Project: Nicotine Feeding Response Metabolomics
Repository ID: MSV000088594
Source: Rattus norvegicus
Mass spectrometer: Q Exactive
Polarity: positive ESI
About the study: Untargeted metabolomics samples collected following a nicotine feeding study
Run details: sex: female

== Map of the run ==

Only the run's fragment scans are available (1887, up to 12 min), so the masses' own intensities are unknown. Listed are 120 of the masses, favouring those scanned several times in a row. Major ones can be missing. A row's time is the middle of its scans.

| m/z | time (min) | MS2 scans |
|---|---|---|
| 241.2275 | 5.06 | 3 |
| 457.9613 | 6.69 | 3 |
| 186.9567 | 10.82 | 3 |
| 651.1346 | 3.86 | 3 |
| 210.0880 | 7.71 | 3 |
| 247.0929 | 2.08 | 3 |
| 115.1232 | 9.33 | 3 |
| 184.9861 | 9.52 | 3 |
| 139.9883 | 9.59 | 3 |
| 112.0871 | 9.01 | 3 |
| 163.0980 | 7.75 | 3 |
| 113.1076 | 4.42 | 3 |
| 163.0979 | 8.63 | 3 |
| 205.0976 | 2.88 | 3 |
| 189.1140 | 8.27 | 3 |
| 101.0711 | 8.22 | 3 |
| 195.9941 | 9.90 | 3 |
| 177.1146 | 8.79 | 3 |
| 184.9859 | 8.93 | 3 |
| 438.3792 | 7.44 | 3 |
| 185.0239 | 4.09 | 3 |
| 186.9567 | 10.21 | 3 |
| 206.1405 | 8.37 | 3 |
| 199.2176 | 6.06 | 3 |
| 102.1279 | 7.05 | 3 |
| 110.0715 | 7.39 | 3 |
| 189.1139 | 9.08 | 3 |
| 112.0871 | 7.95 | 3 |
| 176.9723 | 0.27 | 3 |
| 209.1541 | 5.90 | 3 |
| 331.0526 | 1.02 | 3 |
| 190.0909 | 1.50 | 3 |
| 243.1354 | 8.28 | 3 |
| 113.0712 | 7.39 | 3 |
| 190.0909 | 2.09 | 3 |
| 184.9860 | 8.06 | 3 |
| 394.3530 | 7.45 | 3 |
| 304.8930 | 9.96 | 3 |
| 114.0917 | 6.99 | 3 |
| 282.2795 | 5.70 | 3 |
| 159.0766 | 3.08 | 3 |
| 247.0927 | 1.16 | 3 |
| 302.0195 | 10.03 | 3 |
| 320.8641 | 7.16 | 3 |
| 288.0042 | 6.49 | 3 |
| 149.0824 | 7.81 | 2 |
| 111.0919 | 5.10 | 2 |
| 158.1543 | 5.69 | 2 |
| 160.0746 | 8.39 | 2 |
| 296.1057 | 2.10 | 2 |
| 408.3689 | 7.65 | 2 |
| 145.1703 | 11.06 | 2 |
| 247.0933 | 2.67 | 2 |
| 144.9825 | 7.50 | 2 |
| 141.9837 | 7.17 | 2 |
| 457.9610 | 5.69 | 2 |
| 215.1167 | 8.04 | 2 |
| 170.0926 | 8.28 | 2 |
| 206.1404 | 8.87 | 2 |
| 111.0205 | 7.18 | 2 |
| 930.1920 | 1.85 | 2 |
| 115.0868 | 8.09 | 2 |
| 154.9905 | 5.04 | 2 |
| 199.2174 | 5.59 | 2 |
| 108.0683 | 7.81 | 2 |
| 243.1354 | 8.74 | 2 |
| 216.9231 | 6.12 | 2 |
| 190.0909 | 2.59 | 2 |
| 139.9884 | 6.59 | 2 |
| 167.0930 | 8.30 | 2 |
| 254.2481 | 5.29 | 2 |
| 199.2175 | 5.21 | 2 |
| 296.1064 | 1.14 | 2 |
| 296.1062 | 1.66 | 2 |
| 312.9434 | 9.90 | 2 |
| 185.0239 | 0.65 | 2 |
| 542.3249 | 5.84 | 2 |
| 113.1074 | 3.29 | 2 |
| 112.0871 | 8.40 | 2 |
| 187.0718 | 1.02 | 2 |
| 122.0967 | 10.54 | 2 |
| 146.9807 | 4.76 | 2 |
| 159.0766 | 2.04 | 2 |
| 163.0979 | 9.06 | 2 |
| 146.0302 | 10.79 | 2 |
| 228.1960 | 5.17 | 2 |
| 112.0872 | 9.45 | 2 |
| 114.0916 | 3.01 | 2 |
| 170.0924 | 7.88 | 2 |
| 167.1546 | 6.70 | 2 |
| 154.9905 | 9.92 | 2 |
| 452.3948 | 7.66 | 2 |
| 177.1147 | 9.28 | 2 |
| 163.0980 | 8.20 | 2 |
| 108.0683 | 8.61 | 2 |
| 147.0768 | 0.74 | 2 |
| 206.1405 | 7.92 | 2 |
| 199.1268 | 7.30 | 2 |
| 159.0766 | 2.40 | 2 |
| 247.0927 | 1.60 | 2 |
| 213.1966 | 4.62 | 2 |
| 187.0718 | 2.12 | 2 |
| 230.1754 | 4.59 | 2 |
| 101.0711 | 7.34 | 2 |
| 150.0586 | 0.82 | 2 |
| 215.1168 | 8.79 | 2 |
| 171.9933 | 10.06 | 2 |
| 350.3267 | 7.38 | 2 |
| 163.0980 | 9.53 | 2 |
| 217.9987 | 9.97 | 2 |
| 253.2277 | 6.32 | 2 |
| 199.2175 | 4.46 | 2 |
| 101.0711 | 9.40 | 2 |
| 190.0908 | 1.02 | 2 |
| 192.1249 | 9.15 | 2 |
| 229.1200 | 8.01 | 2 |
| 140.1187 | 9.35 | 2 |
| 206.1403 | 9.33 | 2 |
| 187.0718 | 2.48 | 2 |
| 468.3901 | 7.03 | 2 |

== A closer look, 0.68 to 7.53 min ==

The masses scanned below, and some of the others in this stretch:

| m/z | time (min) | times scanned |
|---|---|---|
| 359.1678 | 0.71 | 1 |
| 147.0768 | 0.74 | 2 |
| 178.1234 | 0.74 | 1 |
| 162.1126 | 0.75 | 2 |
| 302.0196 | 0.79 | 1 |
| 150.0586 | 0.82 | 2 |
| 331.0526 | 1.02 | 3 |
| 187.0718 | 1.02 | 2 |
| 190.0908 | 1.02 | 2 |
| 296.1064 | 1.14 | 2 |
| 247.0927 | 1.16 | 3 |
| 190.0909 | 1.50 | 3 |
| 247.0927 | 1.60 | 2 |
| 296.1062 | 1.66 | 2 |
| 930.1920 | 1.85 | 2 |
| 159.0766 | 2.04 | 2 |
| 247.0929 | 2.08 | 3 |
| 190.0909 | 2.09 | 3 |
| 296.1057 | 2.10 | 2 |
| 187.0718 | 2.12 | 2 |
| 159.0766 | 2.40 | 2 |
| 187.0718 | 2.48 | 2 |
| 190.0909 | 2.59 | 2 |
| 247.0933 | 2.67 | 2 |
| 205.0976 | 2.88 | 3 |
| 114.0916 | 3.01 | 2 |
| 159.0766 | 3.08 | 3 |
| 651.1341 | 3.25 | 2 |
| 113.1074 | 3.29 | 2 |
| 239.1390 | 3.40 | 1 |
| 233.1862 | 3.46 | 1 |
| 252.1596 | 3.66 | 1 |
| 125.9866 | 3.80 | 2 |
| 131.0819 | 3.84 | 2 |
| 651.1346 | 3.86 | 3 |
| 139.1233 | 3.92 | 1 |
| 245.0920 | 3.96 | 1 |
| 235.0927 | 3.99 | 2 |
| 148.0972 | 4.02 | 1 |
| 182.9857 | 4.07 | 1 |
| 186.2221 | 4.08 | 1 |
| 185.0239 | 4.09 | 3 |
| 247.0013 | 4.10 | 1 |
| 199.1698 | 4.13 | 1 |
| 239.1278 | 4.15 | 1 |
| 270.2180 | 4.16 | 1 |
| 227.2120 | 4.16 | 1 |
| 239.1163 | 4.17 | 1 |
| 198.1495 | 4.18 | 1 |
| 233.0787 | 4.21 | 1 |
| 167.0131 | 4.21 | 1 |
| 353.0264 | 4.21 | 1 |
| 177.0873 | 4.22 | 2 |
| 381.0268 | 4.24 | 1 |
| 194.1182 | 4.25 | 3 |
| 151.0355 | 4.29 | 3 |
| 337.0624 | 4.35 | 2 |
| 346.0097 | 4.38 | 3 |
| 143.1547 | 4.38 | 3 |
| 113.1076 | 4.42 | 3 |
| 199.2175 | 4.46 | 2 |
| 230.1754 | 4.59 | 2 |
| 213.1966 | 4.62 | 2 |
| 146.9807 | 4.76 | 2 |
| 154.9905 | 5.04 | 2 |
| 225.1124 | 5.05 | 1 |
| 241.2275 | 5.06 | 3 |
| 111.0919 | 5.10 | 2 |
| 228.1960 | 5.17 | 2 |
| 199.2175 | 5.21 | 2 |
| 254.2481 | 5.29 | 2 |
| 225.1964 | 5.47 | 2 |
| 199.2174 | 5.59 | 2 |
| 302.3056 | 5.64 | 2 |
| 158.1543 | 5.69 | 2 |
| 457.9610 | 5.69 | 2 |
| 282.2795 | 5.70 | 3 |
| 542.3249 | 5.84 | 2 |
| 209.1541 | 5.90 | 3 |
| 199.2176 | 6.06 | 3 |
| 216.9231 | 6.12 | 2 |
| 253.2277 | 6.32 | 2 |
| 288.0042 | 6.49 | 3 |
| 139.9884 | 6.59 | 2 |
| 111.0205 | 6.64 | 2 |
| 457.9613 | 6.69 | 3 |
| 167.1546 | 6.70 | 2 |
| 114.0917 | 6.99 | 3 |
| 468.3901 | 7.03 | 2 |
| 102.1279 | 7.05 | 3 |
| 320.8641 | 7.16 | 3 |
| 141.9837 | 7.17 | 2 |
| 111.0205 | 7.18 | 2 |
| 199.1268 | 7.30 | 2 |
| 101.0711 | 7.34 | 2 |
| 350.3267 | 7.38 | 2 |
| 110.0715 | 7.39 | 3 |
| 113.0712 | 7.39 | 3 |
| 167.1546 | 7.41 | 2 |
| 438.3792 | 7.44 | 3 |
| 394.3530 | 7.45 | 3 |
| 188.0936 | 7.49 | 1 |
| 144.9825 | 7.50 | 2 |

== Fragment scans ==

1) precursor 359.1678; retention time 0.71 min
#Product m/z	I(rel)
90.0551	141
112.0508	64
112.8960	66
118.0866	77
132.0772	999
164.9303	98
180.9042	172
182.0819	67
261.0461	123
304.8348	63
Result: Low-mass fragments fit 118.0866 C5H12NO2+, 112.0508 C4H6N3O+, 90.0551 C3H8NO2+.

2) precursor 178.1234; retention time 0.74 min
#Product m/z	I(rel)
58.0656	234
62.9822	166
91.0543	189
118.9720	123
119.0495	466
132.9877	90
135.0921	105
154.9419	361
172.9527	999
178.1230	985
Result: The ion is C11H16NO+. This scan alone may not settle the call.

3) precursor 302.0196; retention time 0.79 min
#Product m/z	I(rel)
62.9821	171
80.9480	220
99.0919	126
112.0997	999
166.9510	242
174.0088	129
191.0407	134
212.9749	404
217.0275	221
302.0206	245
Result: Low-mass fragments fit 99.0919 C5H11N2+.

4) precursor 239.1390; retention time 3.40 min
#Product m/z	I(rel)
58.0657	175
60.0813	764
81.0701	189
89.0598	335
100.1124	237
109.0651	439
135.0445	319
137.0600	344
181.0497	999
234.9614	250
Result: Tentative composition C12H19N2O3+. This ion alone may not settle the call. Confidence 0.83.
Peak formulas, by exact mass:
  137.0600: C8H9O2+
  135.0445: C8H7O2+
  109.0651: C7H9O+
  100.1124: C6H14N+
  81.0701: C6H9+
  60.0813: C3H10N+
  58.0657: C3H8N+

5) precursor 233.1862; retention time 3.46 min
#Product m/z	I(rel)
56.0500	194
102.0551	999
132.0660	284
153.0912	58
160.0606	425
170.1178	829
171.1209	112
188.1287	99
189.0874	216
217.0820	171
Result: Tentative composition C11H25N2O3+. Confidence 0.63.
Peak formulas, by exact mass:
  188.1287: C9H18NO3+
  170.1178: C9H16NO2+
  132.0660: C5H10NO3+
  102.0551: C4H8NO2+
  56.0500: C3H6N+

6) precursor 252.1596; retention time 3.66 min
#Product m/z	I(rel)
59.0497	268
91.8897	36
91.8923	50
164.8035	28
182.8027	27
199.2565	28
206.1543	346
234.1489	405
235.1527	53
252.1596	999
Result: C14H22NO3+; most likely C14H21NO3 as [M+H]+. No structure assigned. Confidence 0.88.
Peak formulas, by exact mass:
  252.1596: precursor
  234.1489: C14H20NO2+
  206.1543: C13H20NO+
  59.0497: C3H7O+
Structure candidates for C14H21NO3 [M+H]+, most likely first:
  CC(C)CC(NCCc1ccc(O)cc1)C(=O)O (0.10)
  8-(5-hydroxy-6-methyl-2-pyridinyl)octanoic acid, Cc1nc(CCCCCCCC(=O)O)ccc1O (0.06)
  2-[(2-hydroxy-2-phenylethyl)amino]-4-methylpentanoic acid, CC(C)CC(NCC(O)c1ccccc1)C(=O)O (0.05)
  not listed (0.79)

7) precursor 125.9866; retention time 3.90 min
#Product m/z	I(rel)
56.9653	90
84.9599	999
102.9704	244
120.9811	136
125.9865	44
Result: Likely calcium adduct ion: CaC3H4NO2+. Confidence 0.65.

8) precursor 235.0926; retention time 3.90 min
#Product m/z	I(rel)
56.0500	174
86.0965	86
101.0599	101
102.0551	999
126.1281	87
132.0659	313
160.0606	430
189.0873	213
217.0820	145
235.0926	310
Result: Likely Ethylenediaminetriacetic acid, O=C(O)CNCCN(CC(=O)O)CC(=O)O (C8H14N2O6, [M+H]+). Confidence 0.70. Likely class: Carboxylic acids and derivatives.
Peak formulas, by exact mass:
  235.0926: precursor
  217.0820: C8H13N2O5+
  189.0873: C7H13N2O4+
  160.0606: C6H10NO4+ (*CCN(CC(=O)O)CC(=O)O)
  132.0659: C5H10NO3+
  102.0551: C4H8NO2+ (*CCNCC(=O)O)
  101.0599: C5H9O2+
  86.0965: C5H12N+
  56.0500: C3H6N+
Structure candidates for C8H14N2O6 [M+H]+, most likely first:
  Ethylenediaminetriacetic acid, O=C(O)CNCCN(CC(=O)O)CC(=O)O (0.70)
  not listed (0.30)

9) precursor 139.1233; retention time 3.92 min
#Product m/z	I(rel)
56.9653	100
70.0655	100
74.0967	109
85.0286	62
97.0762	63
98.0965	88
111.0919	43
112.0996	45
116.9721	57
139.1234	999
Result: Tentative composition C8H15N2+. This spectrum alone may not be enough to confirm it. Confidence 0.83.
Peak formulas, by exact mass:
  139.1234: precursor
  111.0919: C6H11N2+
  98.0965: C6H12N+
  97.0762: C5H9N2+
  74.0967: C4H12N+
  70.0655: C4H8N+

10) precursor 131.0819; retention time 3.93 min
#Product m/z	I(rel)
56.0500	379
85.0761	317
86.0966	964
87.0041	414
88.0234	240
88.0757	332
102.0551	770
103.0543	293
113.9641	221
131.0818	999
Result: C5H11N2O2+; most likely C5H10N2O2 as [M+H]+. No structure assigned.

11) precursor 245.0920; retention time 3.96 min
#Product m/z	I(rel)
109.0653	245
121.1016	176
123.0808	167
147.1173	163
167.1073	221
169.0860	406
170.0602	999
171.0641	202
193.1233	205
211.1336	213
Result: C13H13N2O3+; most likely C13H12N2O3 as [M+H]+. No structure assigned.

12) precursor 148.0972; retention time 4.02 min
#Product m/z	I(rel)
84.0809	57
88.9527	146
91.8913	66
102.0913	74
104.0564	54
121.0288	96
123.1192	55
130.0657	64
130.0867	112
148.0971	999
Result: The ion is C6H14NO3+.

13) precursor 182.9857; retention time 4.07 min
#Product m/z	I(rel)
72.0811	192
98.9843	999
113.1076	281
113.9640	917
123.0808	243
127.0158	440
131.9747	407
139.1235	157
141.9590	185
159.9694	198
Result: Reads as inorganic or metal-containing ion. Confidence 0.80.

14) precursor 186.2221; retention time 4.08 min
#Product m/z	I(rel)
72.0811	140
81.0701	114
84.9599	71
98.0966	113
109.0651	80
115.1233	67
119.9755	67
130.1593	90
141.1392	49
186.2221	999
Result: Tentative composition C12H28N+.

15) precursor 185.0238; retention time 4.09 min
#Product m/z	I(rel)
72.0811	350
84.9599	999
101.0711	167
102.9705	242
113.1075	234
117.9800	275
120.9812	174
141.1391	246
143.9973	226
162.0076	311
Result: Reads as inorganic or metal-containing ion. This scan alone may not settle the call. Confidence 0.78.

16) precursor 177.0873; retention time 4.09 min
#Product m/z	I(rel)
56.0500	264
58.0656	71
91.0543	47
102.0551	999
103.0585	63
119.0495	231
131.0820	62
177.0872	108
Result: Likely Ethylenediaminediacetic acid, O=C(O)CNCCNCC(=O)O (C6H12N2O4, [M+H]+). Confidence 0.72.
Peak formulas, by exact mass:
  177.0872: precursor
  131.0820: C5H11N2O2+
  102.0551: C4H8NO2+ (*CCNCC(=O)O)
  58.0656: C3H8N+
  56.0500: C3H6N+
Structure candidates for C6H12N2O4 [M+H]+, most likely first:
  Ethylenediaminediacetic acid, O=C(O)CNCCNCC(=O)O (0.72)
  2-[2-aminoethyl(carboxymethyl)amino]acetic acid, NCCN(CC(=O)O)CC(=O)O (0.11)
  not listed (0.17)

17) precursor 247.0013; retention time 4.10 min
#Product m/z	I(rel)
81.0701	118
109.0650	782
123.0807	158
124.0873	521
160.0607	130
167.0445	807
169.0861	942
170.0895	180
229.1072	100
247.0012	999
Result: Precursor loses SO3 to 167.0445.

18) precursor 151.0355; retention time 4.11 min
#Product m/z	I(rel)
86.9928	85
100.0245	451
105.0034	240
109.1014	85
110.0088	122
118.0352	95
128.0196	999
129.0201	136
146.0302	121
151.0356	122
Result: Likely magnesium adduct ion: MgC5H7N2O2+. Confidence 0.79.

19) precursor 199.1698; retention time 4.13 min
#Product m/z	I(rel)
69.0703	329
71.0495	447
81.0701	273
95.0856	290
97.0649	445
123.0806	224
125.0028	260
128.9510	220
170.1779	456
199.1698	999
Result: C12H23O2+; most likely C12H22O2 as [M+H]+. No structure assigned. Confidence 0.75.
Peak formulas, by exact mass:
  199.1698: precursor
  97.0649: C6H9O+
  95.0856: C7H11+
  81.0701: C6H9+
  71.0495: C4H7O+
  69.0703: C5H9+

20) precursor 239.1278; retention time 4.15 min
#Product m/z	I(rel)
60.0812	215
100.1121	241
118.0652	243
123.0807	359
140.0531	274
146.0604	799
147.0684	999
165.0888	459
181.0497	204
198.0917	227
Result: Low-mass fragments fit 123.0807 C8H11O+, 118.0652 C8H8N+, 100.1121 C6H14N+, 60.0812 C3H10N+.

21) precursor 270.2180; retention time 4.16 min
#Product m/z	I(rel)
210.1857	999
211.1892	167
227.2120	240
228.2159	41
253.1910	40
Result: C14H28N3O2+; most likely C14H27N3O2 as [M+H]+. No structure assigned. Confidence 0.89.
Peak formulas, by exact mass:
  253.1910: C14H25N2O2+
  227.2120: C13H27N2O+
  210.1857: C13H24NO+

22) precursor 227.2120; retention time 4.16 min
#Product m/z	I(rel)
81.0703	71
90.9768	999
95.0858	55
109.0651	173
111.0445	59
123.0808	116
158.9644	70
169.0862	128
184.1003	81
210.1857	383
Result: Tentative composition C13H27N2O+. Much of the strong signal is not assigned to this ion.

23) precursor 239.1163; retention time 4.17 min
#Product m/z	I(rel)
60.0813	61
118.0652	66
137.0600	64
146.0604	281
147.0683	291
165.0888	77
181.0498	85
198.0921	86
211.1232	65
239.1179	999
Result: Low-mass fragments fit 118.0652 C8H8N+, 60.0813 C3H10N+.

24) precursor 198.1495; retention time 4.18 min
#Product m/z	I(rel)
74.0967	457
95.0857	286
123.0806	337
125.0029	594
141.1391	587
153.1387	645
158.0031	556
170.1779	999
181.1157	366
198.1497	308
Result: Tentative composition C11H20NO2+. This scan alone may not settle the call. Much of the strong signal is not assigned to this ion.

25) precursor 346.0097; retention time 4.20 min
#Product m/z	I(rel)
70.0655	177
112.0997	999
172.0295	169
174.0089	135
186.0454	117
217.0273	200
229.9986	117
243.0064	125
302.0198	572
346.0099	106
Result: Precursor loses CO2 to 302.0198. Low-mass fragments fit 70.0655 C4H8N+. Often a marker: 70.0655 (proline immonium); isomers are possible.

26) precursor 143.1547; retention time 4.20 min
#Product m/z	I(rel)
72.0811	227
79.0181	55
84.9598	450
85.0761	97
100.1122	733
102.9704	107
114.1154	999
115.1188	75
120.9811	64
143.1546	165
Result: C8H19N2+; most likely C8H18N2 as [M+H]+. No structure assigned. Confidence 0.75.
Peak formulas, by exact mass:
  143.1546: precursor
  100.1122: C6H14N+
  85.0761: C4H9N2+
  72.0811: C4H10N+

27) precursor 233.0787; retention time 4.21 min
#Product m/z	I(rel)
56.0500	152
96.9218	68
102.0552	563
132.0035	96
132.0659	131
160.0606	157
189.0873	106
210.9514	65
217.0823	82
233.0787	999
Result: The ion is C11H14NaO4+. This ion alone may not settle the call.

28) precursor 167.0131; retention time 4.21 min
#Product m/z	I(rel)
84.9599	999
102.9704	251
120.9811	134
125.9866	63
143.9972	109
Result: Reads as inorganic or metal-containing ion. Confidence 0.80.

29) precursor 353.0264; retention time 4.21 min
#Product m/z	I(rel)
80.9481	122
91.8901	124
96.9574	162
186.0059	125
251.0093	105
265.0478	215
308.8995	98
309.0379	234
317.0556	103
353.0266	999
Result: Tentative composition C16H10NaO8+. This scan alone may not settle the call.

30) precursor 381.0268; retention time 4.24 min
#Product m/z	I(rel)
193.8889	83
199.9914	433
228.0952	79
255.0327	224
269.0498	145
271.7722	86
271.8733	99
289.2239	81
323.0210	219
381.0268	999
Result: C14H10ClF4N2O4+; most likely C14H9ClF4N2O4 as [M+H]+. No structure assigned. This scan alone may not settle the call. Confidence 0.73.
Peak formulas, by exact mass:
  381.0268: precursor
  323.0210: C12H8ClF4N2O2+
  269.0498: C12H9F2NO4+•
  255.0327: C11H9ClFN2O2+
  199.9914: C8H4ClFNO2+
Structure candidates for C14H9ClF4N2O4 [M+H]+, most likely first:
  flufenpyr, Cc1c(C(F)(F)F)cnn(-c2cc(OCC(=O)O)c(Cl)cc2F)c1=O (0.25)
  not listed (0.75)

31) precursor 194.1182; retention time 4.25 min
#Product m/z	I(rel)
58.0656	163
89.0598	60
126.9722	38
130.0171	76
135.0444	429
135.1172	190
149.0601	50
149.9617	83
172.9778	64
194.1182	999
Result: Tentative composition C11H16NO2+. Confidence 0.66.
Peak formulas, by exact mass:
  194.1182: precursor
  149.0601: C9H9O2+
  135.1172: C10H15+
  135.0444: C8H7O2+
  58.0656: C3H8N+
Structure candidates for C11H16NO2 [M]+, most likely first:
  (3-carboxyphenyl)methyl-trimethylazanium, C[N+](C)(C)Cc1cccc(C(=O)O)c1 (0.45)
  (4-carboxyphenyl)methyl-trimethylazanium, C[N+](C)(C)Cc1ccc(C(=O)O)cc1 (0.05)
  not listed (0.50)

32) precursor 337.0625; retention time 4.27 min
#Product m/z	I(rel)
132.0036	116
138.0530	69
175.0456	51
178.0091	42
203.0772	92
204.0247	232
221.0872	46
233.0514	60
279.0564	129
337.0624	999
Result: No annotation.

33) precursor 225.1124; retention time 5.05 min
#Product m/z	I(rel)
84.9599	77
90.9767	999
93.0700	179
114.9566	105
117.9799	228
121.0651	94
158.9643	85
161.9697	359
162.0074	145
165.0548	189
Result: Tentative composition C12H17O4+. Much of the strong signal is not assigned to this ion.

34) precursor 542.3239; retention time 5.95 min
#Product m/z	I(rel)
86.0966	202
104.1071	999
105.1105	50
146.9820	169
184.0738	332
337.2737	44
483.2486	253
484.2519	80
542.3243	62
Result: C26H50NNaO7P+; most likely C26H50NO7P as [M+Na]+. No structure assigned. Confidence 0.95.
Peak formulas, by exact mass:
  542.3243: precursor
  483.2486: C23H41NaO7P+
  337.2737: C21H37O3+
  146.9820: C2H5NaO4P+
  104.1071: C5H14NO+
  86.0966: C5H12N+

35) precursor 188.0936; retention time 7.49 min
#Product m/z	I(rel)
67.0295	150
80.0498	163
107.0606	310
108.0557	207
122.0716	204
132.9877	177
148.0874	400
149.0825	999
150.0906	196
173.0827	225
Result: Tentative formulas, best first: C9H10N5+, score 0.75. Assuming C9H10N5+: fragment formulas: 149.0825 C7H9N4+, 148.0874 C8H10N3+, 122.0716 C6H8N3+, 108.0557 C5H6N3+, 107.0606 C6H7N2+, 80.0498 C5H6N+, 67.0295 C3H3N2+.

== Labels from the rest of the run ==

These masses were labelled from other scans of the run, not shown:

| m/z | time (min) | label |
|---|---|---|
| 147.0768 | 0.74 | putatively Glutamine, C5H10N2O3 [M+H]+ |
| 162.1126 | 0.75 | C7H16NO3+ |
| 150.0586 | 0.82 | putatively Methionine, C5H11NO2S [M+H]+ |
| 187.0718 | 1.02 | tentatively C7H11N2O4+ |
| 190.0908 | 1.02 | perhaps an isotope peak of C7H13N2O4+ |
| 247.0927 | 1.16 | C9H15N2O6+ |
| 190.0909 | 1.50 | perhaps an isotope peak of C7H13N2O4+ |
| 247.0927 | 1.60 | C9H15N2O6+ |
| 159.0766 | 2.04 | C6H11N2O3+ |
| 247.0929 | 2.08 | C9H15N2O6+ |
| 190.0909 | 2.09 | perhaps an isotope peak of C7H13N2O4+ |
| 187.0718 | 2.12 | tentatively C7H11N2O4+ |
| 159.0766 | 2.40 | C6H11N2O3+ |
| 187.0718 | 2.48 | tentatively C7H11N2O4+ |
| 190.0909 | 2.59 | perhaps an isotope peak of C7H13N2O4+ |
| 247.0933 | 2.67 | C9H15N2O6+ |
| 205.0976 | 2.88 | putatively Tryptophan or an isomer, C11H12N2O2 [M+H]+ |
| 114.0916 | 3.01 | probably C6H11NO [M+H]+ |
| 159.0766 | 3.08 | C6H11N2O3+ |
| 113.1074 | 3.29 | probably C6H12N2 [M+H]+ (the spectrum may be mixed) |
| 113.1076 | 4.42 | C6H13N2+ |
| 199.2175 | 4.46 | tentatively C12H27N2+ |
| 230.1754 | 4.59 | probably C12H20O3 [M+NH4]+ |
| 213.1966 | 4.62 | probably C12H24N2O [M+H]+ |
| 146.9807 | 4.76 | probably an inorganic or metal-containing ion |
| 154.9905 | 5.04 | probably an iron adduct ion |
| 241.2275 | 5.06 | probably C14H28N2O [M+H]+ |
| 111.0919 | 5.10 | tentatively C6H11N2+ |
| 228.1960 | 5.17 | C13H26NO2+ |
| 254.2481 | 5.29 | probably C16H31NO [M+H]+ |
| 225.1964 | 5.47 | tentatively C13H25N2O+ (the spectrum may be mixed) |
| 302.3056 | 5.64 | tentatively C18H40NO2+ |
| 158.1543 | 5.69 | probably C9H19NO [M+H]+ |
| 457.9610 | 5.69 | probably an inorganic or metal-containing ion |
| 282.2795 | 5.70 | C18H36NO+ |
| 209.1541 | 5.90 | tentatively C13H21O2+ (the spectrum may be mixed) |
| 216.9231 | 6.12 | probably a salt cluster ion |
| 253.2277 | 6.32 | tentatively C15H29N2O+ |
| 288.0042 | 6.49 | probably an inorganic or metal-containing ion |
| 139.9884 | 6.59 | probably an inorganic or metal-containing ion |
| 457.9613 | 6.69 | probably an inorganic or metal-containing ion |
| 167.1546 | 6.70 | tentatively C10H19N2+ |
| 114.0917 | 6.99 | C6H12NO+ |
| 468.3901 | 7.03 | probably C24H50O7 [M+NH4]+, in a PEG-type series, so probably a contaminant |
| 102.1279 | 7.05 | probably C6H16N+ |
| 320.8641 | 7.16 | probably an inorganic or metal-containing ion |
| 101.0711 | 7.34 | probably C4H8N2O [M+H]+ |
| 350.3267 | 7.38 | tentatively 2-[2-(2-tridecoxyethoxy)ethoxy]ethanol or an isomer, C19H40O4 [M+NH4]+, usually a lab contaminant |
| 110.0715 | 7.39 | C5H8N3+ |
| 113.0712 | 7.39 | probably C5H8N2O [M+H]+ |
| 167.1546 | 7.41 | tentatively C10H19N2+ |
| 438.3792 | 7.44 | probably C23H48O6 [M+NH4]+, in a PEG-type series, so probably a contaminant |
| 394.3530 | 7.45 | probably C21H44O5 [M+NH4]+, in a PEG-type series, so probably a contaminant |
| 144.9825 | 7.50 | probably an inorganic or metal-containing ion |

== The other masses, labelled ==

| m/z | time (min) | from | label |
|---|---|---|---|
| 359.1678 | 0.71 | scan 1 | unknown |
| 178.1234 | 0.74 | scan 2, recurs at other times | probably C11H16NO+ (perhaps background, or a peak's tail) |
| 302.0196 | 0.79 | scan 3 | unknown |
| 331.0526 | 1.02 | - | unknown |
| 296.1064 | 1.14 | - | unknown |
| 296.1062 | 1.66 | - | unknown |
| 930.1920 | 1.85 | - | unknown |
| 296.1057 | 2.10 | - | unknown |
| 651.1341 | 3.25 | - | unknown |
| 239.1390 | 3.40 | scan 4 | tentatively C12H19N2O3+ |
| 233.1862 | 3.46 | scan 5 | tentatively C11H25N2O3+ |
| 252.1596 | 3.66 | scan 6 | probably C14H21NO3 [M+H]+ |
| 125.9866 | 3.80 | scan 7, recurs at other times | probably a calcium adduct ion (perhaps background, or a peak's tail) |
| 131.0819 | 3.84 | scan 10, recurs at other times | probably C5H10N2O2 [M+H]+ (perhaps background, or a peak's tail) |
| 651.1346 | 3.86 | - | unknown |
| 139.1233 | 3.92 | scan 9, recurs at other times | tentatively C8H15N2+ (perhaps background, or a peak's tail) |
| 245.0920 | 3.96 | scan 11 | probably C13H12N2O3 [M+H]+ |
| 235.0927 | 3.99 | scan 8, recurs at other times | likely Ethylenediaminetriacetic acid, C8H14N2O6 [M+H]+ (perhaps background, or a peak's tail) |
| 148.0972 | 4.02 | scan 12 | probably C6H14NO3+ |
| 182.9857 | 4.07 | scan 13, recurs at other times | probably an inorganic or metal-containing ion (perhaps background, or a peak's tail) |
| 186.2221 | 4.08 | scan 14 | tentatively C12H28N+ |
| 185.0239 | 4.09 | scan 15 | probably an inorganic or metal-containing ion |
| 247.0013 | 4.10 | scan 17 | unknown |
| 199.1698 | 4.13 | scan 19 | probably C12H22O2 [M+H]+ |
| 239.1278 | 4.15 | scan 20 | unknown |
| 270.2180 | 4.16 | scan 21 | probably C14H27N3O2 [M+H]+ |
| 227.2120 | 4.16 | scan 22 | tentatively C13H27N2O+ (the spectrum may be mixed) |
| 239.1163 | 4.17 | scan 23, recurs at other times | unknown (perhaps background, or a peak's tail) |
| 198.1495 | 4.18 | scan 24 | tentatively C11H20NO2+ (the spectrum may be mixed) |
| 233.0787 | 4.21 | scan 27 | probably C11H14NaO4+ |
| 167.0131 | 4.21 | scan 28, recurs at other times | probably an inorganic or metal-containing ion (perhaps background, or a peak's tail) |
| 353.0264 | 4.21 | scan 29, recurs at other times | tentatively C16H10NaO8+ (perhaps background, or a peak's tail) |
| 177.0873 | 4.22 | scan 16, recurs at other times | likely Ethylenediaminediacetic acid, C6H12N2O4 [M+H]+ (perhaps background, or a peak's tail) |
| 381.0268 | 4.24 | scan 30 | probably C14H9ClF4N2O4 [M+H]+ |
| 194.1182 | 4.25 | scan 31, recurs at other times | tentatively C11H16NO2+ (perhaps background, or a peak's tail) |
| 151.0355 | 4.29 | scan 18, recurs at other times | probably a magnesium adduct ion (perhaps background, or a peak's tail) |
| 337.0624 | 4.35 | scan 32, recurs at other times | unknown (perhaps background, or a peak's tail) |
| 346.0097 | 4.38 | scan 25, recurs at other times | unknown (perhaps background, or a peak's tail) |
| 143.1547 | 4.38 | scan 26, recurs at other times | probably C8H18N2 [M+H]+ (perhaps background, or a peak's tail) |
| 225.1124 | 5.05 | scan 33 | tentatively C12H17O4+ (the spectrum may be mixed) |
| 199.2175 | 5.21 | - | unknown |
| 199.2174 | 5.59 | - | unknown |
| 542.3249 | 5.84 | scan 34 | probably C26H50NO7P [M+Na]+ |
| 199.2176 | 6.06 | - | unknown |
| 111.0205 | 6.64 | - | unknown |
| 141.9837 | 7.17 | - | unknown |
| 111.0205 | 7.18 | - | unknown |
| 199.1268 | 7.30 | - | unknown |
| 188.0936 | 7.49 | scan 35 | unknown |